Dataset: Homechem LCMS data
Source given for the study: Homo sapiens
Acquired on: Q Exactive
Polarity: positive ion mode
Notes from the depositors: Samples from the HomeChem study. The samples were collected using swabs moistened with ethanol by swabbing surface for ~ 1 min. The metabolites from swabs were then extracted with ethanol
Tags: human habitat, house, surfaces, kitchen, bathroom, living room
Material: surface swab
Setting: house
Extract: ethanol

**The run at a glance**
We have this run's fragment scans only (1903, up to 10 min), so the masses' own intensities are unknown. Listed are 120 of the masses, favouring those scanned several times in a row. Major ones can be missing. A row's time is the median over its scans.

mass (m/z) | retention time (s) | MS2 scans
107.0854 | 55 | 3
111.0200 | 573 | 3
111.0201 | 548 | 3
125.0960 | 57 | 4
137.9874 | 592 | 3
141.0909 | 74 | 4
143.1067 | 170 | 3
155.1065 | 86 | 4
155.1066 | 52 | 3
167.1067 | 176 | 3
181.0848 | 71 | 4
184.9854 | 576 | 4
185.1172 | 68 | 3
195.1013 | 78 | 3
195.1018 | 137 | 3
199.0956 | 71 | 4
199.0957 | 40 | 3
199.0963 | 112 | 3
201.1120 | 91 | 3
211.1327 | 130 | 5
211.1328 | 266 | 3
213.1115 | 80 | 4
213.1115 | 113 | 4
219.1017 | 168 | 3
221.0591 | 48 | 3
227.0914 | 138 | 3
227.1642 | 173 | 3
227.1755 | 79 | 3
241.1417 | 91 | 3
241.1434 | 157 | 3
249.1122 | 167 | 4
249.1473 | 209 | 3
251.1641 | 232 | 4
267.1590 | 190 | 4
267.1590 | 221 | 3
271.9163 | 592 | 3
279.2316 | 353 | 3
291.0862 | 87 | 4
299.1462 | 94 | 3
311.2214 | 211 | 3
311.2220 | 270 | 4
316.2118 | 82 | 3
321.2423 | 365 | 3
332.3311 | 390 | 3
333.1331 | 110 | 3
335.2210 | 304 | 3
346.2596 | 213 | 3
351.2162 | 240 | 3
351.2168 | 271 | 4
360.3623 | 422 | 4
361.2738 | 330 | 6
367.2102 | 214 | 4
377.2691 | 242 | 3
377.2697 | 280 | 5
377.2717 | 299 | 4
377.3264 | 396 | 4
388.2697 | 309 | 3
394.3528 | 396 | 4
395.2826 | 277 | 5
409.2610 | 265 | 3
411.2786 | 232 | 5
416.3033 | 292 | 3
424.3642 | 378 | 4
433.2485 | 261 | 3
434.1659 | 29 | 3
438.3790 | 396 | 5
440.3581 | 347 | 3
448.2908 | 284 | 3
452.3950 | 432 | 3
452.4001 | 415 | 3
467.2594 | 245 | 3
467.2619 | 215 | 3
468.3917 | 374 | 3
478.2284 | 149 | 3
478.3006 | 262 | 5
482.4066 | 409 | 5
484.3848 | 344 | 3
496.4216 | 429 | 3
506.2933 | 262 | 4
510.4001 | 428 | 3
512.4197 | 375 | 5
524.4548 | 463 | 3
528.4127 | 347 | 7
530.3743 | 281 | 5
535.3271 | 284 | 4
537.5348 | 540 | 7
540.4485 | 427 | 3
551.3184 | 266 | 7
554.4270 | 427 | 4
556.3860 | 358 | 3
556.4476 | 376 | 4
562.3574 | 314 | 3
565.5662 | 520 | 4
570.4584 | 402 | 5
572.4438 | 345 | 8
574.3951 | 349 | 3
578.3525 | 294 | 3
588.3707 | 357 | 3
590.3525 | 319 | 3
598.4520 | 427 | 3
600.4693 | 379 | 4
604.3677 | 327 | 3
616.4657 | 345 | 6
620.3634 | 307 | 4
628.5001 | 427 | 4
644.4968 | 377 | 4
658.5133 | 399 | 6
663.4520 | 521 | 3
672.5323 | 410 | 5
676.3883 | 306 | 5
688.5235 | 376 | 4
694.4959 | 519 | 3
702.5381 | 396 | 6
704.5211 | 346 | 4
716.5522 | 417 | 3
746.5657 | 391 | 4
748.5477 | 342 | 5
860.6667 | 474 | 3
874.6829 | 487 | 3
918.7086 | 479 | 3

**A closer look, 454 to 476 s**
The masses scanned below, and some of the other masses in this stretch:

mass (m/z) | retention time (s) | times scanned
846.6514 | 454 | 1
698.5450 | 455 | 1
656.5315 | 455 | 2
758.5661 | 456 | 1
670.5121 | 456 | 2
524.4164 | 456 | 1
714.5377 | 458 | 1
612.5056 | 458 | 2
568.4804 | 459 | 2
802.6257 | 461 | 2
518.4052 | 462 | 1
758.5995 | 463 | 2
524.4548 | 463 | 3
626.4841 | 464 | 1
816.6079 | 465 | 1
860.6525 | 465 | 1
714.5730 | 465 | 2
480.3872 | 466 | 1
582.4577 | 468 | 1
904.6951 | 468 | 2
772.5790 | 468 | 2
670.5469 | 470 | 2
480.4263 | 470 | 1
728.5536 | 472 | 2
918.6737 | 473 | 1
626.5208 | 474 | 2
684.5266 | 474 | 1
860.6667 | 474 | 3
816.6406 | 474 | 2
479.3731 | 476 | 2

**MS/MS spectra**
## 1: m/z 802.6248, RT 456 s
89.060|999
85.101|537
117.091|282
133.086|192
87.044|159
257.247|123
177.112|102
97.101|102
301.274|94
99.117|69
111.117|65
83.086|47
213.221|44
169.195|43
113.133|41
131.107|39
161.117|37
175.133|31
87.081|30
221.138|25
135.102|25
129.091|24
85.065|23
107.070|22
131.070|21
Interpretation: Tentatively CCCCCCCCCCCCCCCCCOCCOCCOCCOCCOCCOCCOCCOCCOCCOCCOCCOCCO or a related isomer (C41H84O13, [M+NH4]+). Likely class: Organooxygen compounds.
Fragment ions: 301.274: C18H37O3+; 257.247: C16H33O2+; 213.221: C14H29O+; 177.112: C8H17O4+; 169.195: C12H25+; 133.086: C6H13O3+; 117.091: C6H13O2+; 113.133: C8H17+; 111.117: C8H15+; 99.117: C7H15+; 97.101: C7H13+; 89.060: C4H9O2+; 87.044: C4H7O2+; 85.101: C6H13+; 83.086: C6H11+

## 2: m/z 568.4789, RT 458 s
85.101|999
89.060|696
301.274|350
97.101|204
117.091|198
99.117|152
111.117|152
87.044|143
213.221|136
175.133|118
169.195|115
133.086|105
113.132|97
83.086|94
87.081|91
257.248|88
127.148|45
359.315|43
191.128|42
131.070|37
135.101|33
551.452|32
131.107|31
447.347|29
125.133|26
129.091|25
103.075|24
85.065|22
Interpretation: Tentatively CCCCCCCCCCCCOCC(C)OCC(C)OCC(C)OCC(C)OCCOCCOCCO or a related isomer (C30H62O8, [M+NH4]+). Likely class: Organooxygen compounds.
Fragment ions: 301.274: C18H37O3+; 257.248: C16H33O2+; 213.221: C14H29O+; 191.128: C9H19O4+; 175.133: C9H19O3+; 169.195: C12H25+; 127.148: C9H19+; 117.091: C6H13O2+; 113.132: C8H17+; 111.117: C8H15+; 99.117: C7H15+; 97.101: C7H13+; 87.081: C5H11O+; 87.044: C4H7O2+; 85.101: C6H13+; 83.086: C6H11+

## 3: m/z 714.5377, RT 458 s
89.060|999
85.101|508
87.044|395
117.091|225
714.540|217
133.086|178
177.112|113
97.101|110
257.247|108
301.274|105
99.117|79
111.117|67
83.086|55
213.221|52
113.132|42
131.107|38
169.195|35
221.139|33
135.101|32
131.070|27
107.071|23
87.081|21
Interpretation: Small ions: 133.086 C6H13O3+, 117.091 C6H13O2+, 111.117 C8H15+, 99.117 C7H15+, 97.101 C7H13+, 89.060 C4H9O2+, 87.044 C4H7O2+, 85.101 C6H13+, 83.086 C6H11+. Possible markers: 133.086 (polyethylene glycol unit), 89.060 (polyethylene glycol unit).

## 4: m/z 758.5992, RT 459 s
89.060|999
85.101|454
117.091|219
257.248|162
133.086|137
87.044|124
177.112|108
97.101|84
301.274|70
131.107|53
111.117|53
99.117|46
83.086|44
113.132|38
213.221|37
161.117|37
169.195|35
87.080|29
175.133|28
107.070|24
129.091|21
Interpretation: Tentatively CCCCCCCCCCCCCCCCCOCCOCCOCCOCCOCCOCCOCCOCCOCCOCCOCCO or a related isomer (C39H80O12, [M+NH4]+). Likely class: Organooxygen compounds.
Fragment ions: 301.274: C18H37O3+; 257.248: C16H33O2+; 177.112: C8H17O4+; 133.086: C6H13O3+; 131.107: C7H15O2+; 117.091: C6H13O2+; 111.117: C8H15+; 99.117: C7H15+; 97.101: C7H13+; 89.060: C4H9O2+; 87.044: C4H7O2+; 85.101: C6H13+; 83.086: C6H11+

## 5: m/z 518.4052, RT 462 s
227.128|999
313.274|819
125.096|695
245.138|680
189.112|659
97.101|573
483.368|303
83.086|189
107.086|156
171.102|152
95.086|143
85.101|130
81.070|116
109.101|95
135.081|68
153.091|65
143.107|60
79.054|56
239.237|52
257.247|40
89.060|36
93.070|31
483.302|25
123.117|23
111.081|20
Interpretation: Best ion formula, uncertain: C28H56NO7+.
Fragment ions: 483.368: C28H51O6+ (H2O + NH3 lost); 313.274: C19H37O3+; 245.138: C12H21O5+; 239.237: C16H31O+; 227.128: C12H19O4+; 189.112: C9H17O4+; 171.102: C9H15O3+; 153.091: C9H13O2+; 143.107: C8H15O2+; 135.081: C9H11O+; 125.096: C8H13O+; 109.101: C8H13+; 107.086: C8H11+; 97.101: C7H13+; 95.086: C7H11+; 85.101: C6H13+; 83.086: C6H11+; 81.070: C6H9+; 79.054: C6H7+

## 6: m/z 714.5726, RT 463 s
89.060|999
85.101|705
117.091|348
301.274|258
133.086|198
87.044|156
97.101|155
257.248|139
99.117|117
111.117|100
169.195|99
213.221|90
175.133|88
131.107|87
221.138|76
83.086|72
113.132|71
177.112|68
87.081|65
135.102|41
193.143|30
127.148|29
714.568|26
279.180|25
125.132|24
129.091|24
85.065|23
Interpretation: Tentatively CCCCCCCCCCCCCCCCCOCCOCCOCCOCCOCCOCCOCCOCCOCCOCCO or a related isomer (C37H76O11, [M+NH4]+). Likely class: Organooxygen compounds.
Fragment ions: 714.568: C37H80NO11+ (precursor); 301.274: C18H37O3+; 257.248: C16H33O2+; 213.221: C14H29O+; 175.133: C9H19O3+; 169.195: C12H25+; 135.102: C6H15O3+; 131.107: C7H15O2+; 117.091: C6H13O2+; 113.132: C8H17+; 111.117: C8H15+; 99.117: C7H15+; 97.101: C7H13+; 87.081: C5H11O+; 87.044: C4H7O2+; 85.101: C6H13+; 83.086: C6H11+

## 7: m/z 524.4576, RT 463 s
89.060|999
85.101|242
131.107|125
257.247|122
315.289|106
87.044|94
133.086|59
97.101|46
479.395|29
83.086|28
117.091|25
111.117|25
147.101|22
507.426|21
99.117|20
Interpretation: Small ions: 133.086 C6H13O3+, 131.107 C7H15O2+, 89.060 C4H9O2+, 87.044 C4H7O2+, 85.101 C6H13+. Possible markers: 89.060 (polyethylene glycol unit).

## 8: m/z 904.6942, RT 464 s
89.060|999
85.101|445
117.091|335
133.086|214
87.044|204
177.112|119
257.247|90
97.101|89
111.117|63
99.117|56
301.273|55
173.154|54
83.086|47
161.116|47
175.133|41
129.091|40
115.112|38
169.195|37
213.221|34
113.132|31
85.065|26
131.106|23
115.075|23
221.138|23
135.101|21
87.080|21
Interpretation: Ion C46H98NO15+, likely [M+NH4]+ of C46H94O15; structure open. Likely class: Organooxygen compounds.
Candidates for C46H94O15 [M+NH4]+, with the chance of each: CCCCCCCCCCCCCCCCCCOCCOCCOCCOCCOCCOCCOCCOCCOCCOCCOCCOCCOCCOCCO: 0.48; none of these: 0.52
Fragment ions: 301.273: C18H37O3+; 257.247: C16H33O2+; 177.112: C8H17O4+; 175.133: C9H19O3+; 173.154: C10H21O2+; 161.116: C8H17O3+; 133.086: C6H13O3+; 117.091: C6H13O2+; 111.117: C8H15+; 99.117: C7H15+; 97.101: C7H13+; 89.060: C4H9O2+; 87.044: C4H7O2+; 85.101: C6H13+; 83.086: C6H11+

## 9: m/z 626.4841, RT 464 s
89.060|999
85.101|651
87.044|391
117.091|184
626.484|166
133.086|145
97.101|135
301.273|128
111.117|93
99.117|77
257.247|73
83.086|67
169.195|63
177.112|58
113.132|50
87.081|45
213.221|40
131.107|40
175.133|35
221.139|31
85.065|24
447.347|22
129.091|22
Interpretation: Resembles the [M+NH4]+ spectrum of Polidocanol (CCCCCCCCCCCCOCCOCCOCCOCCOCCOCCOCCOCCOCCO, m/z 600.4681); the precursor differs by +C2H2. (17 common, 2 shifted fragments) Formula C32H64O10, [M+NH4]+. Treat the relationship as a lead only.
Fragment ions: 626.484: C32H68NO10+ (precursor); 301.273: C18H37O3+; 257.247: C16H33O2+; 221.139: C10H21O5+; 213.221: C14H29O+; 177.112: C8H17O4+; 169.195: C12H25+; 133.086: C6H13O3+; 117.091: C6H13O2+; 113.132: C8H17+; 111.117: C8H15+; 99.117: C7H15+; 97.101: C7H13+; 89.060: C4H9O2+; 87.044: C4H7O2+; 85.101: C6H13+; 83.086: C6H11+

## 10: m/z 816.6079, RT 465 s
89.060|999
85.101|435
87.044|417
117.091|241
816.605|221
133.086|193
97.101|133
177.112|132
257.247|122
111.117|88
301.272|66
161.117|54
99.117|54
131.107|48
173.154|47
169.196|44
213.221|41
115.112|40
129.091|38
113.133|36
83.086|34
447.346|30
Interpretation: Small ions: 161.117 C8H17O3+, 133.086 C6H13O3+, 117.091 C6H13O2+, 111.117 C8H15+, 99.117 C7H15+, 97.101 C7H13+, 89.060 C4H9O2+, 87.044 C4H7O2+, 85.101 C6H13+. Possible markers: 133.086 (polyethylene glycol unit), 89.060 (polyethylene glycol unit).

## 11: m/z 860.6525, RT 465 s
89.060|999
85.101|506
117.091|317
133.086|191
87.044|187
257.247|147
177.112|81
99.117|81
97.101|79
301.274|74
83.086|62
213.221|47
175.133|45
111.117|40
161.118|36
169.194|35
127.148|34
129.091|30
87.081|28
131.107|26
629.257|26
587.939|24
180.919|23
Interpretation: Best ion formula, uncertain: C44H92NO14+. The selected precursor is its M+2 isotope peak.

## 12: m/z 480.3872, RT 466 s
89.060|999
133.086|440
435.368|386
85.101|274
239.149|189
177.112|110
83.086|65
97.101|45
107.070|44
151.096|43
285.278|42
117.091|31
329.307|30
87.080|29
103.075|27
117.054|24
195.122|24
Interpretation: Best ion formula, uncertain: C25H54NO7+.
Fragment ions: 435.368: C24H51O6+ (CH3NO lost); 285.278: C18H37O2+ (C7H17NO5 lost); 239.149: C10H23O6+; 151.096: C6H15O4+; 107.070: C4H11O3+; 97.101: C7H13+; 85.101: C6H13+; 83.086: C6H11+

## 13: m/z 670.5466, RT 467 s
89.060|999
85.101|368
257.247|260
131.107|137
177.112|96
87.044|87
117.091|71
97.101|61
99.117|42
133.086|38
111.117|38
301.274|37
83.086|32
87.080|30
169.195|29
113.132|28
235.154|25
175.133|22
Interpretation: Tentatively CCCCCCCCCCCCCCOCC(C)OCC(C)OCC(C)OCCOCCOCCOCCOCCOCCO or a related isomer (C35H72O10, [M+NH4]+). Likely class: Organooxygen compounds.
Fragment ions: 257.247: C16H33O2+; 131.107: C7H15O2+; 117.091: C6H13O2+; 99.117: C7H15+; 97.101: C7H13+; 87.044: C4H7O2+; 85.101: C6H13+

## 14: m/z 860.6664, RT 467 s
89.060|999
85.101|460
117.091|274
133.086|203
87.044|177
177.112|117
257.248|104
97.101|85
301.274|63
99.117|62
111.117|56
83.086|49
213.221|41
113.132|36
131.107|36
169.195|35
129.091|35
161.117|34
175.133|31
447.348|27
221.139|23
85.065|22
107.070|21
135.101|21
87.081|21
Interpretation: Tentatively CCCCCCCCCCCCCCCCCCOCCOCCOCCOCCOCCOCCOCCOCCOCCOCCOCCOCCOCCO or a related isomer (C44H90O14, [M+NH4]+). Likely class: Organooxygen compounds.
Fragment ions: 301.274: C18H37O3+; 257.248: C16H33O2+; 213.221: C14H29O+; 177.112: C8H17O4+; 133.086: C6H13O3+; 117.091: C6H13O2+; 111.117: C8H15+; 99.117: C7H15+; 97.101: C7H13+; 89.060: C4H9O2+; 87.044: C4H7O2+; 85.101: C6H13+; 83.086: C6H11+

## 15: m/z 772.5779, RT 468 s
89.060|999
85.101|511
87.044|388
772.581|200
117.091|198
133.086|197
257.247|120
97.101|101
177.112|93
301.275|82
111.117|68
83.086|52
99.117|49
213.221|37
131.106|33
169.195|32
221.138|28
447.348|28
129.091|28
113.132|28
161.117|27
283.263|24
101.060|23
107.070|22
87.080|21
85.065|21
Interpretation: Best ion formula, uncertain: C39H82NO13+.
Candidates for C39H78O13 [M+NH4]+, with the chance of each: C=CCOCCOCCOCCOCCOCCOCCOCCOCCOCCOCCOCCOCCOCCCCCCCCCCCC: 0.38; CCCCCCCCCCCCOCCOCCOCCOCCOCCOCCOCCOCCOCCOCCOCCOC1CCCCO1: 0.08; CCCCCCCCCCCCOCCOCCOCCOCCOCCOCCOCCOCCOCCOCCOCCC(=O)OC(C)(C)C: 0.03; none of these: 0.51
Fragment ions: 772.581: C39H82NO13+ (precursor); 301.275: C18H37O3+; 257.247: C16H33O2+; 177.112: C8H17O4+; 133.086: C6H13O3+; 117.091: C6H13O2+; 111.117: C8H15+; 99.117: C7H15+; 97.101: C7H13+; 89.060: C4H9O2+; 87.044: C4H7O2+; 85.101: C6H13+; 83.086: C6H11+

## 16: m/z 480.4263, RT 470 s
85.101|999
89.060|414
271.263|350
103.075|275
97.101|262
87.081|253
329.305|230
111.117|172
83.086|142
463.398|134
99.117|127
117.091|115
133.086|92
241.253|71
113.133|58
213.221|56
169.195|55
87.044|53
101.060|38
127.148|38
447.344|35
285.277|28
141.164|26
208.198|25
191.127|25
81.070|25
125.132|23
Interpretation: Ion C26H58NO6+, likely [M+NH4]+ of C26H54O6; structure open. Likely class: Organooxygen compounds.
Candidates for C26H54O6 [M+NH4]+, with the chance of each: CCCCCCCCCCCCOCCOCC(C)OCC(C)OCC(C)OCC(C)O (in silico): 0.10; none of these: 0.90
Fragment ions: 463.398: C26H55O6+ (NH3 lost); 241.253: C16H33O+; 213.221: C14H29O+; 169.195: C12H25+; 117.091: C6H13O2+; 113.133: C8H17+; 111.117: C8H15+; 103.075: C5H11O2+; 99.117: C7H15+; 97.101: C7H13+; 87.081: C5H11O+; 87.044: C4H7O2+; 85.101: C6H13+; 83.086: C6H11+

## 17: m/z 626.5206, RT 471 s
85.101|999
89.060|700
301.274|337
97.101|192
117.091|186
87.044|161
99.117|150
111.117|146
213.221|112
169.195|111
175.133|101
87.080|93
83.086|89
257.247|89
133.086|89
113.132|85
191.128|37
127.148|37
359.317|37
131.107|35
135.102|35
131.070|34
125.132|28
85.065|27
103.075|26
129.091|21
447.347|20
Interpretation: Ion C33H72NO9+, likely [M+NH4]+ of C33H68O9; structure open. Likely class: Organooxygen compounds.
Candidates for C33H68O9 [M+NH4]+, with the chance of each: CCCCCCCCCCCCOCCOCCOCCOC(C)COC(C)COC(C)COC(C)COC(C)CO (in silico): 0.08; CCCCCCCCCCCCOCCOCCOCCOCC(C)OCC(C)OCC(C)OCC(C)OCC(C)O (in silico): 0.03; none of these: 0.89
Fragment ions: 301.274: C18H37O3+; 257.247: C16H33O2+; 213.221: C14H29O+; 175.133: C9H19O3+; 169.195: C12H25+; 117.091: C6H13O2+; 113.132: C8H17+; 111.117: C8H15+; 99.117: C7H15+; 97.101: C7H13+; 87.080: C5H11O+; 87.044: C4H7O2+; 85.101: C6H13+; 83.086: C6H11+

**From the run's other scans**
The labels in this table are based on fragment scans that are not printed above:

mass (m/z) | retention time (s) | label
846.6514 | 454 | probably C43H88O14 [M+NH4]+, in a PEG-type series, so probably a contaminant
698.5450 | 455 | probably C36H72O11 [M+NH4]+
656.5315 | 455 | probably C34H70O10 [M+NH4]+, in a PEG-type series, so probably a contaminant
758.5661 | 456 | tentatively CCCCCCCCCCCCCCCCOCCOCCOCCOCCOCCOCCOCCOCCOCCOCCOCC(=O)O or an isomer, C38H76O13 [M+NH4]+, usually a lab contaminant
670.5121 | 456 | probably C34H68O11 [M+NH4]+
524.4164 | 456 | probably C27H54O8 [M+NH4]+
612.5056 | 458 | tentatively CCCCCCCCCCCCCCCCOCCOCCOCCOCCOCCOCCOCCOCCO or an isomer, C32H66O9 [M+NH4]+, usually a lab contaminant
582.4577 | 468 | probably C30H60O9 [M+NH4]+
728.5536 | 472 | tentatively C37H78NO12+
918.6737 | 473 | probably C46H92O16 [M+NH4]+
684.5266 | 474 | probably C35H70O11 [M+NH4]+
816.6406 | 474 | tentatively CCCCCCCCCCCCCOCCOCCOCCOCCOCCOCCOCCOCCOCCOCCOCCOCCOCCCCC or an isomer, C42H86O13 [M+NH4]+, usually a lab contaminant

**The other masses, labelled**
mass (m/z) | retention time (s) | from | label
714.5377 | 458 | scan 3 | unassigned
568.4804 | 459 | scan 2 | tentatively CCCCCCCCCCCCOCC(C)OCC(C)OCC(C)OCC(C)OCCOCCOCCO or an isomer, C30H62O8 [M+NH4]+, usually a lab contaminant
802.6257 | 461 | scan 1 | tentatively CCCCCCCCCCCCCCCCCOCCOCCOCCOCCOCCOCCOCCOCCOCCOCCOCCOCCO or an isomer, C41H84O13 [M+NH4]+, usually a lab contaminant
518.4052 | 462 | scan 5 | tentatively C28H56NO7+
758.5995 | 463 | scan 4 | tentatively CCCCCCCCCCCCCCCCCOCCOCCOCCOCCOCCOCCOCCOCCOCCOCCOCCO or an isomer, C39H80O12 [M+NH4]+, usually a lab contaminant
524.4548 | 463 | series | probably a PEG-type polymer or detergent, one of a series with steps of C2H4O
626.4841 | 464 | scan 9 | probably C32H64O10 [M+NH4]+
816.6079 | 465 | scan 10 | unassigned
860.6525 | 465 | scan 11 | perhaps an isotope peak of C44H92NO14+
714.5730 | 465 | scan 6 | tentatively CCCCCCCCCCCCCCCCCOCCOCCOCCOCCOCCOCCOCCOCCOCCOCCO or an isomer, C37H76O11 [M+NH4]+, usually a lab contaminant
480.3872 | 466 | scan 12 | tentatively C25H54NO7+
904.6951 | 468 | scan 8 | probably C46H94O15 [M+NH4]+, in a PEG-type series, so probably a contaminant
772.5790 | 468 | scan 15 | tentatively C39H82NO13+
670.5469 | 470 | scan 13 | tentatively CCCCCCCCCCCCCCOCC(C)OCC(C)OCC(C)OCCOCCOCCOCCOCCOCCO or an isomer, C35H72O10 [M+NH4]+, usually a lab contaminant
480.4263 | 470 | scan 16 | probably C26H54O6 [M+NH4]+
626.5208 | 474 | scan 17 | probably C33H68O9 [M+NH4]+, in a PEG-type series, so probably a contaminant
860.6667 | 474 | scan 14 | tentatively CCCCCCCCCCCCCCCCCCOCCOCCOCCOCCOCCOCCOCCOCCOCCOCCOCCOCCOCCO or an isomer, C44H90O14 [M+NH4]+, usually a lab contaminant
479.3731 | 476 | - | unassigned